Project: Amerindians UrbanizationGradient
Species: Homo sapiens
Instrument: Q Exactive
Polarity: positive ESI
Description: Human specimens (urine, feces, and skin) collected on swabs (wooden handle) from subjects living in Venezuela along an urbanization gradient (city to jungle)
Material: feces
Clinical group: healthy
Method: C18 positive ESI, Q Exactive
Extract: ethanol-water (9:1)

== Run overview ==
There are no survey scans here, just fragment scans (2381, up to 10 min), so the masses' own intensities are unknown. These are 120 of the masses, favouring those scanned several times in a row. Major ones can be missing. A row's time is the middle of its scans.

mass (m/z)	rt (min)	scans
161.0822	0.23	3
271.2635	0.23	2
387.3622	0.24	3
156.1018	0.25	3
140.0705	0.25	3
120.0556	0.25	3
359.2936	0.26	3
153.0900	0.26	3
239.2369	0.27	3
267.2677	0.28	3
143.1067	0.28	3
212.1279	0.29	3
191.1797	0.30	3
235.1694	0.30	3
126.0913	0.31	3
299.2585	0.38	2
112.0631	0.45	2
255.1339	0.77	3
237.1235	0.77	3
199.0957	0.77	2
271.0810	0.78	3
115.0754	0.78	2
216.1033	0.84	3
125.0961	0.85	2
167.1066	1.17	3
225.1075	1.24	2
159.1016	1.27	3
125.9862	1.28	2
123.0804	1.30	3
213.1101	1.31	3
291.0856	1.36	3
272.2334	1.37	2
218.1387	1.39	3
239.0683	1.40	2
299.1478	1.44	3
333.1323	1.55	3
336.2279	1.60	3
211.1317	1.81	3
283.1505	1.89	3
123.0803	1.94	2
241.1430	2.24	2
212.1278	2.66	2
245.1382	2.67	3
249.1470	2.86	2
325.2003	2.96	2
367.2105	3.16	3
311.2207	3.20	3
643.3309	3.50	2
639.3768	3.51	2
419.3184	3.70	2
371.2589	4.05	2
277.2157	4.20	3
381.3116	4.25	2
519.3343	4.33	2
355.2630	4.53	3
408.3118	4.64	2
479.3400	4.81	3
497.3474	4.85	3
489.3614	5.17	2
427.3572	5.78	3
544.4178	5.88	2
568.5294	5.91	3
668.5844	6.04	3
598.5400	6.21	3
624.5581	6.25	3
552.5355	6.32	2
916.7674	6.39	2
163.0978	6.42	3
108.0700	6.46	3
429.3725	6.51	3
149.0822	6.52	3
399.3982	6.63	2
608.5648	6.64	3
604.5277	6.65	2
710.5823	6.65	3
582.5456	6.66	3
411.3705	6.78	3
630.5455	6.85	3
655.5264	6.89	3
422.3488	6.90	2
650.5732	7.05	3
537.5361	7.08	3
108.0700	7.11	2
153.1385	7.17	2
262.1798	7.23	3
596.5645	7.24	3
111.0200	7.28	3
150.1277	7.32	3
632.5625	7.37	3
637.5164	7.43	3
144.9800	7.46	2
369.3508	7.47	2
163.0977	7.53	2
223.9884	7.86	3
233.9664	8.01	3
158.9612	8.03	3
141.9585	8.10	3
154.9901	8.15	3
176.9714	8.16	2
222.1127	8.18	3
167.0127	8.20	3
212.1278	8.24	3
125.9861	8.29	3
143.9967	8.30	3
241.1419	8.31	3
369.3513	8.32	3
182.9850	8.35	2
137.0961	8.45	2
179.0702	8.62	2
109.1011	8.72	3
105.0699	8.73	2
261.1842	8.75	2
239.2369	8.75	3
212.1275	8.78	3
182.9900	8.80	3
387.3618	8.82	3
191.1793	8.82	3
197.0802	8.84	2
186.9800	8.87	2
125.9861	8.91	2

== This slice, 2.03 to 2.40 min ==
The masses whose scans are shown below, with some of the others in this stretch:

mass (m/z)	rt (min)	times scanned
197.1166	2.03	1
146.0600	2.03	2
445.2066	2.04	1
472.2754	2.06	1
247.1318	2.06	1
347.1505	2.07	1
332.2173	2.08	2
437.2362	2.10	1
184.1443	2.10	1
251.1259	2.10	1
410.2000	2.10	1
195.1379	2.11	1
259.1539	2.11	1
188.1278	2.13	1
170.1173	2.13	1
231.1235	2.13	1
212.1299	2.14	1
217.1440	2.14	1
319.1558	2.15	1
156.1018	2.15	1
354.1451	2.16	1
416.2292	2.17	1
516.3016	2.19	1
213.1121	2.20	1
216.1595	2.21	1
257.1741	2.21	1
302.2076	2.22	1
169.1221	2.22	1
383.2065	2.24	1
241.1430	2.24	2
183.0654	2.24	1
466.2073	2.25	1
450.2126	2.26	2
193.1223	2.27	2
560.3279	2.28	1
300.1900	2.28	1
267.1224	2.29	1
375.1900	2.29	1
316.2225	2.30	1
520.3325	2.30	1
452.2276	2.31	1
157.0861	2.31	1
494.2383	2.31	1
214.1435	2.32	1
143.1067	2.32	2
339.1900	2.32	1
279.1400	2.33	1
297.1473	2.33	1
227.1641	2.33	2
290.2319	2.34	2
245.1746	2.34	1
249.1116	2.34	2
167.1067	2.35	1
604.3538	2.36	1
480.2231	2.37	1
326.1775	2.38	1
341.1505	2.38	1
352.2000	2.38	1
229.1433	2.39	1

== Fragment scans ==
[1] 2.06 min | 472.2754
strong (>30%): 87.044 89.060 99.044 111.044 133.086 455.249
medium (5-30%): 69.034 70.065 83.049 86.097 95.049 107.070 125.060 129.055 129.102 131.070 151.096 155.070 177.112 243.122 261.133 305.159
Likely formula C20H38O11 ([M+NH4]+, ion C20H42NO11+). Estimated probability 0.97.
Peak formulas, by exact mass:
- 69.034: C4H5O+
- 83.049: C5H7O+
- 87.044: C4H7O2+
- 89.060: C4H9O2+
- 95.049: C6H7O+
- 99.044: C5H7O2+
- 107.070: C4H11O3+
- 111.044: C6H7O2+
- 125.060: C7H9O2+
- 129.055: C6H9O3+
- 131.070: C6H11O3+
- 151.096: C6H15O4+
- 155.070: C8H11O3+
- 177.112: C8H17O4+
- 243.122: C12H19O5+
- 455.249: C20H39O11+ (loss of NH3)
Ranked candidates for C20H38O11 [M+NH4]+:
- OCCOCCOCCOCCOC1COC2C(OCCOCCOCCO)COC12 (in silico) 12%
- OCCOCCOCCOCCOC=COC=COCCOCCOCCOCCO (in silico) 3%
- something else 85%

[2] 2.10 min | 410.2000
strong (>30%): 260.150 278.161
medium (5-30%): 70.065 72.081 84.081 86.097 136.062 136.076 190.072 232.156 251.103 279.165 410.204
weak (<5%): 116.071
Best ion formula, uncertain: C18H28N5O6+. Estimated probability 0.67.
Peak formulas, by exact mass:
- 70.065: C4H8N+
- 72.081: C4H10N+
- 84.081: C5H10N+
- 86.097: C5H12N+
- 116.071: C5H10NO2+
- 136.062: C5H6N5+
- 136.076: C8H10NO+
- 190.072: C8H8N5O+
- 251.103: C12H15N2O4+
- 278.161: C13H20N5O2+
- 410.204: C18H28N5O6+ (precursor)

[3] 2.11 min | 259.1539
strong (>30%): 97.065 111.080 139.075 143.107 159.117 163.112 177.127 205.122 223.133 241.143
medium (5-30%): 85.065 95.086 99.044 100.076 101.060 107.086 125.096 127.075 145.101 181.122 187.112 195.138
Composition C13H23O5+; not identified further. Estimated probability 0.99.
Peak formulas, by exact mass:
- 85.065: C5H9O+
- 95.086: C7H11+
- 97.065: C6H9O+
- 99.044: C5H7O2+
- 101.060: C5H9O2+
- 107.086: C8H11+
- 111.080: C7H11O+
- 125.096: C8H13O+
- 127.075: C7H11O2+
- 139.075: C8H11O2+
- 143.107: C8H15O2+
- 145.101: C11H13+
- 159.117: C12H15+
- 163.112: C11H15O+
- 177.127: C12H17O+
- 181.122: C11H17O2+ (loss of C2H6O3)
- 187.112: C13H15O+
- 195.138: C12H19O2+ (loss of CH2O2 + H2O)
- 205.122: C13H17O2+ (loss of 3 H2O)
- 223.133: C13H19O3+ (loss of 2 H2O)
- 241.143: C13H21O4+ (loss of H2O)

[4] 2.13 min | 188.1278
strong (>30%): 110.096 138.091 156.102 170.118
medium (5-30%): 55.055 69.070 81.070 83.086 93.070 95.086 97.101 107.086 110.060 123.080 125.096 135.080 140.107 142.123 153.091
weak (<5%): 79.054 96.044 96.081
Likely formula C9H17NO3 ([M+H]+, ion C9H18NO3+). Estimated probability 0.96.
Peak formulas, by exact mass:
- 55.055: C4H7+
- 69.070: C5H9+
- 79.054: C6H7+
- 81.070: C6H9+
- 83.086: C6H11+
- 93.070: C7H9+
- 95.086: C7H11+ (loss of C2H7NO3)
- 96.044: C5H6NO+
- 96.081: C6H10N+ (loss of C3H8O3)
- 97.101: C7H13+ (loss of C2H5NO3)
- 107.086: C8H11+
- 110.060: C6H8NO+
- 110.096: C7H12N+ (loss of C2H6O3)
- 123.080: C8H11O+
- 125.096: C8H13O+ (loss of CH5NO2)
- 135.080: C9H11O+ (loss of 2 H2O + NH3)
- 138.091: C8H12NO+
- 140.107: C8H14NO+ (loss of CH4O2)
- 142.123: C8H16NO+ (loss of CH2O2)
- 153.091: C9H13O2+ (loss of H2O + NH3)
- 156.102: C8H14NO2+ (loss of CH4O)
- 170.118: C9H16NO2+ (loss of H2O)

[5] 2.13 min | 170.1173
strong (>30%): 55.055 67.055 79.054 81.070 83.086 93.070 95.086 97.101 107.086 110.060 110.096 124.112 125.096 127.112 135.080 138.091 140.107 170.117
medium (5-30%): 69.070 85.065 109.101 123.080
Comes out with scan 4, and the two masses fit one molecule, C9H17NO3, as [M+H]+ there and [M+H-H2O]+ here. So this ion is probably C9H16NO2+.
Peak formulas, by exact mass:
- 55.055: C4H7+
- 67.055: C5H7+
- 69.070: C5H9+
- 79.054: C6H7+ (loss of C3H9NO2)
- 81.070: C6H9+ (loss of C3H7NO2)
- 83.086: C6H11+ (loss of C3H5NO2)
- 85.065: C5H9O+ (loss of C4H7NO)
- 93.070: C7H9+ (loss of C2H7NO2)
- 95.086: C7H11+ (loss of C2H5NO2)
- 97.101: C7H13+ (loss of C2H3NO2)
- 107.086: C8H11+ (loss of CH5NO2)
- 109.101: C8H13+ (loss of CH3NO2)
- 110.060: C6H8NO+ (loss of C3H8O)
- 110.096: C7H12N+ (loss of C2H4O2)
- 123.080: C8H11O+ (loss of CH5NO)
- 124.112: C8H14N+ (loss of CH2O2)
- 125.096: C8H13O+ (loss of CH3NO)
- 127.112: C8H15O+ (loss of HNCO)
- 135.080: C9H11O+ (loss of H2O + NH3)
- 138.091: C8H12NO+ (loss of CH4O)
- 140.107: C8H14NO+ (loss of CH2O)
- 170.117: C9H16NO2+ (precursor)

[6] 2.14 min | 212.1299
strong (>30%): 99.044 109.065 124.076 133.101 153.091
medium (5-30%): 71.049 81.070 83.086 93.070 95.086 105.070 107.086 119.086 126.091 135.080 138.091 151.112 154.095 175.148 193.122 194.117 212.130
Composition C11H18NO3+; not identified further. Estimated probability 0.99.
Peak formulas, by exact mass:
- 71.049: C4H7O+
- 81.070: C6H9+
- 83.086: C6H11+
- 93.070: C7H9+
- 95.086: C7H11+
- 99.044: C5H7O2+
- 105.070: C8H9+
- 107.086: C8H11+
- 109.065: C7H9O+
- 119.086: C9H11+ (loss of C2H7NO3)
- 124.076: C7H10NO+ (loss of C4H8O2)
- 126.091: C7H12NO+ (loss of C4H6O2)
- 135.080: C9H11O+ (loss of C2H7NO2)
- 138.091: C8H12NO+ (loss of C3H6O2)
- 151.112: C10H15O+ (loss of CH3NO2)
- 153.091: C9H13O2+ (loss of C2H5NO)
- 194.117: C11H16NO2+ (loss of H2O)
- 212.130: C11H18NO3+ (precursor)

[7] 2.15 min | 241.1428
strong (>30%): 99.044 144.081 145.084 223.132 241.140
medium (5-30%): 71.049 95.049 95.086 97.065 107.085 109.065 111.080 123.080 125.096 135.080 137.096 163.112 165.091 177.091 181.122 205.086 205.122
Composition C13H21O4+; not identified further. Estimated probability 0.99.
Peak formulas, by exact mass:
- 71.049: C4H7O+
- 95.049: C6H7O+
- 95.086: C7H11+
- 97.065: C6H9O+
- 99.044: C5H7O2+
- 107.085: C8H11+
- 109.065: C7H9O+
- 111.080: C7H11O+
- 123.080: C8H11O+
- 125.096: C8H13O+
- 135.080: C9H11O+
- 137.096: C9H13O+
- 163.112: C11H15O+ (loss of C2H6O3)
- 165.091: C10H13O2+ (loss of C3H8O2)
- 177.091: C11H13O2+
- 181.122: C11H17O2+ (loss of C2H4O2)
- 205.122: C13H17O2+ (loss of 2 H2O)
- 223.132: C13H19O3+ (loss of H2O)
Ranked candidates for C13H20O4 [M+H]+:
- tridecane-2,5,8,11-tetrone, CCC(=O)CCC(=O)CCC(=O)CCC(C)=O 10%
- tridecane-2,5,8,12-tetrone, CC(=O)CCCC(=O)CCC(=O)CCC(C)=O 6%
- tridecane-2,5,9,12-tetrone, CC(=O)CCC(=O)CCCC(=O)CCC(C)=O 6%
- something else 78%

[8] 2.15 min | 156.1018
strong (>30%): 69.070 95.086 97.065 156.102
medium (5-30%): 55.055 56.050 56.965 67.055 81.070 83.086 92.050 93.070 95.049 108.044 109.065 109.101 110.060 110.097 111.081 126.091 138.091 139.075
Composition C8H14NO2+; not identified further. Estimated probability 0.99.
Peak formulas, by exact mass:
- 55.055: C4H7+
- 56.050: C3H6N+
- 67.055: C5H7+ (loss of C3H7NO2)
- 69.070: C5H9+ (loss of C3H5NO2)
- 81.070: C6H9+ (loss of C2H5NO2)
- 83.086: C6H11+ (loss of C2H3NO2)
- 92.050: C6H6N+
- 93.070: C7H9+ (loss of CH5NO2)
- 95.049: C6H7O+ (loss of C2H7NO)
- 95.086: C7H11+ (loss of CH3NO2)
- 97.065: C6H9O+ (loss of C2H5NO)
- 108.044: C6H6NO+
- 109.065: C7H9O+ (loss of CH5NO)
- 110.060: C6H8NO+ (loss of C2H6O)
- 110.097: C7H12N+ (loss of CH2O2)
- 111.081: C7H11O+ (loss of CH3NO)
- 126.091: C7H12NO+ (loss of CH2O)
- 138.091: C8H12NO+ (loss of H2O)
- 139.075: C8H11O2+ (loss of NH3)
- 156.102: C8H14NO2+ (precursor)

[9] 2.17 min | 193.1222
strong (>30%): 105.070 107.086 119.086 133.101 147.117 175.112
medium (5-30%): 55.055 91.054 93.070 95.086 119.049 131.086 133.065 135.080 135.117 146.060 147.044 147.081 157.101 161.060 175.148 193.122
Composition C12H17O2+; not identified further. Estimated probability 1.00.
Peak formulas, by exact mass:
- 55.055: C4H7+
- 91.054: C7H7+
- 93.070: C7H9+
- 95.086: C7H11+ (loss of C5H6O2)
- 105.070: C8H9+ (loss of C4H8O2)
- 107.086: C8H11+ (loss of C4H6O2)
- 119.049: C8H7O+ (loss of C4H10O)
- 119.086: C9H11+ (loss of C3H6O2)
- 131.086: C10H11+ (loss of C2H6O2)
- 133.065: C9H9O+ (loss of C3H8O)
- 135.080: C9H11O+ (loss of C3H6O)
- 147.081: C10H11O+ (loss of C2H6O)
- 147.117: C11H15+ (loss of CH2O2)
- 157.101: C12H13+ (loss of 2 H2O)
- 175.112: C12H15O+ (loss of H2O)
- 193.122: C12H17O2+ (precursor)

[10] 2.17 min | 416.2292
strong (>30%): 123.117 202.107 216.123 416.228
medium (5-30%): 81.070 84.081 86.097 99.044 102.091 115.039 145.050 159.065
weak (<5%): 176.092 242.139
Likely formula C20H33NO8 ([M+H]+, ion C20H34NO8+). Estimated probability 0.95.
Peak formulas, by exact mass:
- 81.070: C6H9+
- 84.081: C5H10N+
- 86.097: C5H12N+
- 99.044: C5H7O2+
- 102.091: C5H12NO+
- 115.039: C5H7O3+
- 123.117: C9H15+
- 145.050: C6H9O4+
- 159.065: C7H11O4+
- 176.092: C7H14NO4+
- 202.107: C9H16NO4+
- 216.123: C10H18NO4+
- 242.139: C12H20NO4+
- 416.228: C20H34NO8+ (precursor)

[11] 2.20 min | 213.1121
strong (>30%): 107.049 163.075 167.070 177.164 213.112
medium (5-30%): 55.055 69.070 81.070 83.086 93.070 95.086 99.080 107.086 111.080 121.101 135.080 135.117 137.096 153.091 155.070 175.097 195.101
Likely formula C11H16O4 ([M+H]+, ion C11H17O4+). Estimated probability 0.92.
Peak formulas, by exact mass:
- 55.055: C4H7+
- 69.070: C5H9+
- 81.070: C6H9+
- 83.086: C6H11+
- 93.070: C7H9+
- 95.086: C7H11+
- 99.080: C6H11O+
- 107.049: C7H7O+
- 107.086: C8H11+
- 111.080: C7H11O+
- 135.080: C9H11O+ (loss of C2H6O3)
- 137.096: C9H13O+ (loss of C2H4O3)
- 153.091: C9H13O2+ (loss of C2H4O2)
- 155.070: C8H11O3+ (loss of C3H6O)
- 163.075: C10H11O2+
- 167.070: C9H11O3+ (loss of C2H6O)
- 175.097: C8H15O4+ (loss of C3H2)
- 195.101: C11H15O3+ (loss of H2O)
- 213.112: C11H17O4+ (precursor)
Ranked candidates for C11H16O4 [M+H]+:
- 4-(3-hydroxypropyl)-2,6-dimethoxyphenol, COc1cc(CCCO)cc(OC)c1O 26%
- something else 74%

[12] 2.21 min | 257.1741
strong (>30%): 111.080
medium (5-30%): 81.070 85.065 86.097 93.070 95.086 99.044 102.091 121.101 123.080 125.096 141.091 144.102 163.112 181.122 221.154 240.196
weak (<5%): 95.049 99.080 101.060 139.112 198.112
Composition C14H25O4+; not identified further. Estimated probability 0.99.
Peak formulas, by exact mass:
- 81.070: C6H9+
- 85.065: C5H9O+
- 93.070: C7H9+
- 95.049: C6H7O+
- 95.086: C7H11+
- 99.044: C5H7O2+
- 99.080: C6H11O+
- 101.060: C5H9O2+
- 111.080: C7H11O+
- 123.080: C8H11O+
- 125.096: C8H13O+
- 139.112: C9H15O+
- 141.091: C8H13O2+
- 163.112: C11H15O+
- 181.122: C11H17O2+ (loss of C3H8O2)
- 221.154: C14H21O2+ (loss of 2 H2O)

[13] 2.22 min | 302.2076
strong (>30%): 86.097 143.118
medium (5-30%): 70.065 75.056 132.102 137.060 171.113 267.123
Likely formula C14H27N3O4 ([M+H]+, ion C14H28N3O4+). Estimated probability 0.97.
Peak formulas, by exact mass:
- 70.065: C4H8N+
- 75.056: C2H7N2O+
- 86.097: C5H12N+
- 132.102: C6H14NO2+
- 137.060: C8H9O2+
- 143.118: C7H15N2O+
- 171.113: C8H15N2O2+
Ranked candidates for C14H27N3O4 [M+H]+:
- Gly-Ile-Ile, CCC(C)C(NC(=O)C(NC(=O)CN)C(C)CC)C(=O)O 17%
- Gly-Leu-Ile, CCC(C)C(NC(=O)C(CC(C)C)NC(=O)CN)C(=O)O 5%
- Gly-Ile-Leu, CCC(C)C(NC(=O)CN)C(=O)NC(CC(C)C)C(=O)O 4%
- something else 74%

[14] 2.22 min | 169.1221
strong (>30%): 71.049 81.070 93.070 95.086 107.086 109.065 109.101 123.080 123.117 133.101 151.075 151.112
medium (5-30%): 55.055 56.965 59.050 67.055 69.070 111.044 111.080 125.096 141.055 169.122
Composition C10H17O2+; not identified further. Estimated probability 1.00.
Peak formulas, by exact mass:
- 55.055: C4H7+
- 59.050: C3H7O+
- 67.055: C5H7+
- 69.070: C5H9+
- 71.049: C4H7O+ (loss of C6H10O)
- 81.070: C6H9+ (loss of C4H8O2)
- 93.070: C7H9+ (loss of C3H8O2)
- 95.086: C7H11+ (loss of C3H6O2)
- 107.086: C8H11+ (loss of C2H6O2)
- 109.065: C7H9O+ (loss of C3H8O)
- 109.101: C8H13+ (loss of C2H4O2)
- 111.044: C6H7O2+ (loss of C4H10)
- 111.080: C7H11O+ (loss of C3H6O)
- 123.080: C8H11O+ (loss of C2H6O)
- 123.117: C9H15+ (loss of CH2O2)
- 125.096: C8H13O+ (loss of C2H4O)
- 151.112: C10H15O+ (loss of H2O)
- 169.122: C10H17O2+ (precursor)

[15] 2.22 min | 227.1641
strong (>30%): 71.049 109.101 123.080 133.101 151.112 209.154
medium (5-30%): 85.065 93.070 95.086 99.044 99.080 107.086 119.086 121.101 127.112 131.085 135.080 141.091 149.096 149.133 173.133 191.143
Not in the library, but it fragments like 7-methylidene-10-oxo-4-propan-2-ylundec-5-enoic acid (C=C(C=CC(CCC(=O)O)C(C)C)CCC(C)=O) offset by -26.0157 = -C2H2. Ion C13H23O3+, neutral C13H22O3. Treat the relationship as a lead only.
Peak formulas, by exact mass:
- 71.049: C4H7O+
- 85.065: C5H9O+
- 93.070: C7H9+
- 95.086: C7H11+
- 99.044: C5H7O2+
- 107.086: C8H11+
- 109.101: C8H13+
- 119.086: C9H11+
- 123.080: C8H11O+
- 127.112: C8H15O+
- 131.085: C10H11+
- 141.091: C8H13O2+ (loss of C5H10O)
- 149.096: C10H13O+
- 149.133: C11H17+ (loss of C2H6O3)
- 151.112: C10H15O+ (loss of C3H8O2)
- 173.133: C13H17+ (loss of 3 H2O)
- 191.143: C13H19O+ (loss of 2 H2O)
- 209.154: C13H21O2+ (loss of H2O)

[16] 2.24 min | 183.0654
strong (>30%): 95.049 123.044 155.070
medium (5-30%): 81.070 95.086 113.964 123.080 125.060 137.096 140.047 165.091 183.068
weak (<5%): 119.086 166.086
Likely formula C9H10O4 ([M+H]+, ion C9H11O4+). Estimated probability 0.96.
Peak formulas, by exact mass:
- 81.070: C6H9+
- 95.049: C6H7O+ (loss of C3H4O3)
- 95.086: C7H11+ (loss of C2O4)
- 123.044: C7H7O2+ (loss of C2H4O2)
- 125.060: C7H9O2+ (loss of C2H2O2)
- 140.047: C7H8O3+•
- 155.070: C8H11O3+ (loss of CO)
Ranked candidates for C9H10O4 [M+H]+:
- Syringaldehyde, COc1cc(C=O)cc(OC)c1O 28%
- 5-hydroxy-2,4-dimethoxybenzaldehyde, COc1cc(OC)c(C=O)cc1O 3%
- 4-hydroxy-2,5-dimethoxybenzaldehyde, COc1cc(C=O)c(OC)cc1O 3%
- something else 66%

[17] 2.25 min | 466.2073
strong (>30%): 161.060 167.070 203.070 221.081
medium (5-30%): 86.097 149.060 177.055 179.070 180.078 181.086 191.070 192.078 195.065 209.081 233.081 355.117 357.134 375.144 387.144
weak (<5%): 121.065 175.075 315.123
Likely formula C23H28O9 ([M+NH4]+, ion C23H32NO9+). Estimated probability 0.99.
Peak formulas, by exact mass:
- 121.065: C8H9O+
- 149.060: C9H9O2+
- 161.060: C10H9O2+
- 167.070: C9H11O3+
- 175.075: C11H11O2+
- 177.055: C10H9O3+
- 179.070: C10H11O3+
- 181.086: C10H13O3+
- 191.070: C11H11O3+
- 192.078: C11H12O3+•
- 195.065: C10H11O4+
- 203.070: C12H11O3+
- 209.081: C11H13O4+
- 221.081: C12H13O4+
- 233.081: C13H13O4+
- 315.123: C18H19O5+
- 355.117: C20H19O6+
- 357.134: C20H21O6+
- 375.144: C20H23O7+ (loss of C3H9NO2)
- 387.144: C21H23O7+

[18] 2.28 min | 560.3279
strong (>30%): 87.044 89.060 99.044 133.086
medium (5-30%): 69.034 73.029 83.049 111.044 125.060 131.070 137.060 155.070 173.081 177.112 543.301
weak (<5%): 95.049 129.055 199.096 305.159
Likely formula C24H46O13 ([M+NH4]+, ion C24H50NO13+). Estimated probability 0.98.
Peak formulas, by exact mass:
- 69.034: C4H5O+
- 73.029: C3H5O2+
- 83.049: C5H7O+
- 87.044: C4H7O2+
- 89.060: C4H9O2+
- 95.049: C6H7O+
- 99.044: C5H7O2+
- 111.044: C6H7O2+
- 125.060: C7H9O2+
- 129.055: C6H9O3+
- 131.070: C6H11O3+
- 137.060: C8H9O2+
- 155.070: C8H11O3+
- 173.081: C8H13O4+
- 177.112: C8H17O4+
- 199.096: C10H15O4+
- 305.159: C14H25O7+
- 543.301: C24H47O13+ (loss of NH3)

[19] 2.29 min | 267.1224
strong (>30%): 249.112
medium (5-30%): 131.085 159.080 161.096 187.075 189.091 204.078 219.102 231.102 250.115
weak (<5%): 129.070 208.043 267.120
Likely formula C14H18O5 ([M+H]+, ion C14H19O5+). Estimated probability 0.94.
Peak formulas, by exact mass:
- 129.070: C10H9+
- 131.085: C10H11+
- 159.080: C11H11O+
- 161.096: C11H13O+
- 187.075: C12H11O2+
- 189.091: C12H13O2+ (loss of C2H6O3)
- 219.102: C13H15O3+ (loss of CH4O2)
- 231.102: C14H15O3+ (loss of 2 H2O)
- 249.112: C14H17O4+ (loss of H2O)
- 267.120: C14H19O5+ (precursor)

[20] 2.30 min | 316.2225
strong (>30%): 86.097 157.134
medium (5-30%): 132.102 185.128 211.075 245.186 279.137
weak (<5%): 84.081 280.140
Likely formula C15H29N3O4 ([M+H]+, ion C15H30N3O4+). Estimated probability 0.97.
Peak formulas, by exact mass:
- 84.081: C5H10N+
- 86.097: C5H12N+
- 132.102: C6H14NO2+
- 157.134: C8H17N2O+
- 185.128: C9H17N2O2+
- 245.186: C12H25N2O3+ (loss of C3H5NO)
Ranked candidates for C15H29N3O4 [M+H]+:
- Ala-Ile-Ile, CCC(C)C(NC(=O)C(NC(=O)C(C)N)C(C)CC)C(=O)O 8%
- Ala-Ile-Leu, CCC(C)C(NC(=O)C(C)N)C(=O)NC(CC(C)C)C(=O)O 6%
- Ala-Leu-Ile, CCC(C)C(NC(=O)C(CC(C)C)NC(=O)C(C)N)C(=O)O 5%
- Ala-Leu-Leu, CC(C)CC(NC(=O)C(CC(C)C)NC(=O)C(C)N)C(=O)O 3%
- something else 78%

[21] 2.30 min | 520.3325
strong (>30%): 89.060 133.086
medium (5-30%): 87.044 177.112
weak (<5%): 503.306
Putatively undecaethylene glycol (C22H46O12, [M+NH4]+): OCCOCCOCCOCCOCCOCCOCCOCCOCCOCCOCCO Stereochemistry is not determined.
Peak formulas, by exact mass:
- 87.044: C4H7O2+
- 89.060: C4H9O2+
- 177.112: C8H17O4+
- 503.306: C22H47O12+ (loss of NH3)

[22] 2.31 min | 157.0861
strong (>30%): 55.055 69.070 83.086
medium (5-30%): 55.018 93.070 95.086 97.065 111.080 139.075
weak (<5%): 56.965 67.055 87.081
Composition C8H13O3+; not identified further. Estimated probability 1.00.
Peak formulas, by exact mass:
- 55.018: C3H3O+
- 55.055: C4H7+
- 67.055: C5H7+ (loss of C3H6O3)
- 69.070: C5H9+ (loss of C3H4O3)
- 83.086: C6H11+ (loss of C2H2O3)
- 87.081: C5H11O+ (loss of C3H2O2)
- 93.070: C7H9+ (loss of CH2O2 + H2O)
- 95.086: C7H11+ (loss of CH2O3)
- 97.065: C6H9O+ (loss of C2H4O2)
- 111.080: C7H11O+ (loss of CH2O2)
- 139.075: C8H11O2+ (loss of H2O)

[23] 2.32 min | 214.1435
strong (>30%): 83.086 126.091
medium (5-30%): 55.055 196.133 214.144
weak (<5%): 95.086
Composition C11H20NO3+; not identified further. Estimated probability 1.00.
Peak formulas, by exact mass:
- 55.055: C4H7+
- 83.086: C6H11+
- 95.086: C7H11+
- 126.091: C7H12NO+ (loss of C4H8O2)
- 196.133: C11H18NO2+ (loss of H2O)
- 214.144: C11H20NO3+ (precursor)

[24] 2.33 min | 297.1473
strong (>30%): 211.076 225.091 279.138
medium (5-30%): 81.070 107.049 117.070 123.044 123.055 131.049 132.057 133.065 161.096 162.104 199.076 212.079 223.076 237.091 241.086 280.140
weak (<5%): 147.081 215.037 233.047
Likely formula C19H20O3 ([M+H]+, ion C19H21O3+). Estimated probability 0.97.
Peak formulas, by exact mass:
- 81.070: C6H9+
- 107.049: C7H7O+
- 117.070: C9H9+
- 123.044: C7H7O2+
- 131.049: C9H7O+
- 132.057: C9H8O+•
- 133.065: C9H9O+
- 147.081: C10H11O+
- 161.096: C11H13O+
- 199.076: C13H11O2+ (loss of C6H10O)
- 211.076: C14H11O2+ (loss of C5H10O)
- 223.076: C15H11O2+ (loss of C4H10O)
- 225.091: C15H13O2+ (loss of C4H8O)
- 237.091: C16H13O2+ (loss of C3H8O)
- 241.086: C15H13O3+ (loss of C4H8)
- 279.138: C19H19O2+ (loss of H2O)
Ranked candidates for C19H20O3 [M+H]+:
- Acerogenin L, O=C1CCCCc2ccc(cc2)Oc2cc(ccc2O)CC1 6%
- Oc1ccc2cc1Oc1ccc(cc1)CCC(O)CCC=C2 (in silico) 4%
- something else 90%

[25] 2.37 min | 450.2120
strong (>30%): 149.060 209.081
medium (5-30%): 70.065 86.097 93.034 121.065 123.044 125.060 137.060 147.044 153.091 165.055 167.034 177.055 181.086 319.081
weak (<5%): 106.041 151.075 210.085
Likely formula C23H28O8 ([M+NH4]+, ion C23H32NO8+). Estimated probability 0.94.
Peak formulas, by exact mass:
- 93.034: C6H5O+
- 121.065: C8H9O+
- 123.044: C7H7O2+
- 125.060: C7H9O2+
- 137.060: C8H9O2+
- 147.044: C9H7O2+
- 149.060: C9H9O2+
- 151.075: C9H11O2+
- 153.091: C9H13O2+
- 165.055: C9H9O3+
- 167.034: C8H7O4+
- 177.055: C10H9O3+
- 181.086: C10H13O3+
- 209.081: C11H13O4+
- 319.081: C16H15O7+

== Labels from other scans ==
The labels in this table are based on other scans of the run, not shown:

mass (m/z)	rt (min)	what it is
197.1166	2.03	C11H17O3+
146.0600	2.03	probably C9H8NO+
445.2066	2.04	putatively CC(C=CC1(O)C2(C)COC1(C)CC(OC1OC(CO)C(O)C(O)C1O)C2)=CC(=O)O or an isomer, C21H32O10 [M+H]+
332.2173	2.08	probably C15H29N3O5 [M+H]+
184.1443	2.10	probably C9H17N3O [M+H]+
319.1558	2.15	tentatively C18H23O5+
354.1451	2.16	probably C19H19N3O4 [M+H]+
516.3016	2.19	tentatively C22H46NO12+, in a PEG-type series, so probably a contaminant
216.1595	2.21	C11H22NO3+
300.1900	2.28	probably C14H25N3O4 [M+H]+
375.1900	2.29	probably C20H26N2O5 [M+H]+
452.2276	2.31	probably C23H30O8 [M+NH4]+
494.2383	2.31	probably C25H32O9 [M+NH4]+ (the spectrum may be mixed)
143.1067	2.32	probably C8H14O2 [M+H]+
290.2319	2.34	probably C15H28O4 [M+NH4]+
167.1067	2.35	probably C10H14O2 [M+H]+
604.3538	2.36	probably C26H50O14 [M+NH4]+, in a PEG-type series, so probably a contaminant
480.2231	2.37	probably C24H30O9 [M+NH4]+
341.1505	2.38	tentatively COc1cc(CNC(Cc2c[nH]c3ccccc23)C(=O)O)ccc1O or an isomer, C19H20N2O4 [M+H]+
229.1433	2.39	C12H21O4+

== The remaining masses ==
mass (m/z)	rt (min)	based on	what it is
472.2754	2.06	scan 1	probably C20H38O11 [M+NH4]+, in a PEG-type series, so probably a contaminant
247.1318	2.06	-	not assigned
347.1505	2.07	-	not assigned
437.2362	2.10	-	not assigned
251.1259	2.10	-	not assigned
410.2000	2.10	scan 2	tentatively C18H28N5O6+
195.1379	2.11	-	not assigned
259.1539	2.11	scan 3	C13H23O5+
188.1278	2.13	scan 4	probably C9H17NO3 [M+H]+
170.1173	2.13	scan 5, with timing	probably [M+H-H2O]+ of the molecule that gives 188.1278 (C9H17NO3)
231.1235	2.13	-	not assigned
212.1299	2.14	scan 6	C11H18NO3+
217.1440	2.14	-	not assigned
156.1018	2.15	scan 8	C8H14NO2+
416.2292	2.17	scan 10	probably C20H33NO8 [M+H]+
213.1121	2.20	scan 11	probably C11H16O4 [M+H]+
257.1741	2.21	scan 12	C14H25O4+
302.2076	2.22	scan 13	probably C14H27N3O4 [M+H]+
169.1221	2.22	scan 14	C10H17O2+
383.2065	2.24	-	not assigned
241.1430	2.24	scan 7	C13H21O4+
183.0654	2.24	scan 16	probably C9H10O4 [M+H]+
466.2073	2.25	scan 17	probably C23H28O9 [M+NH4]+
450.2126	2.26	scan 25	probably C23H28O8 [M+NH4]+
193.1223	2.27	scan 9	C12H17O2+
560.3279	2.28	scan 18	probably C24H46O13 [M+NH4]+, in a PEG-type series, so probably a contaminant
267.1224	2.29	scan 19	probably C14H18O5 [M+H]+
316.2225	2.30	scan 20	probably C15H29N3O4 [M+H]+
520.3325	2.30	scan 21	putatively undecaethylene glycol, C22H46O12 [M+NH4]+, usually a lab contaminant
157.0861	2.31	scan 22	C8H13O3+
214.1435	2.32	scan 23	C11H20NO3+
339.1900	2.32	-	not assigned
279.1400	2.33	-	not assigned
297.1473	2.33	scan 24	probably C19H20O3 [M+H]+
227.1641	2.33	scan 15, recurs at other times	C13H23O3+ (perhaps background, or a peak's tail)
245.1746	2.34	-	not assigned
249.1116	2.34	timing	probably [M+H-H2O]+ of the molecule that gives 267.1224 (C14H18O5)
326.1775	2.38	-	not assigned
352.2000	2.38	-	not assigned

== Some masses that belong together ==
- At 2.13 min, 2 masses probably come from one molecule, C9H17NO3: 188.1278 [M+H]+ and 170.1173 [M+H-H2O]+.
- At 2.29 min, 2 masses probably come from one molecule, C14H18O5: 267.1224 [M+H]+ and 249.1116 [M+H-H2O]+.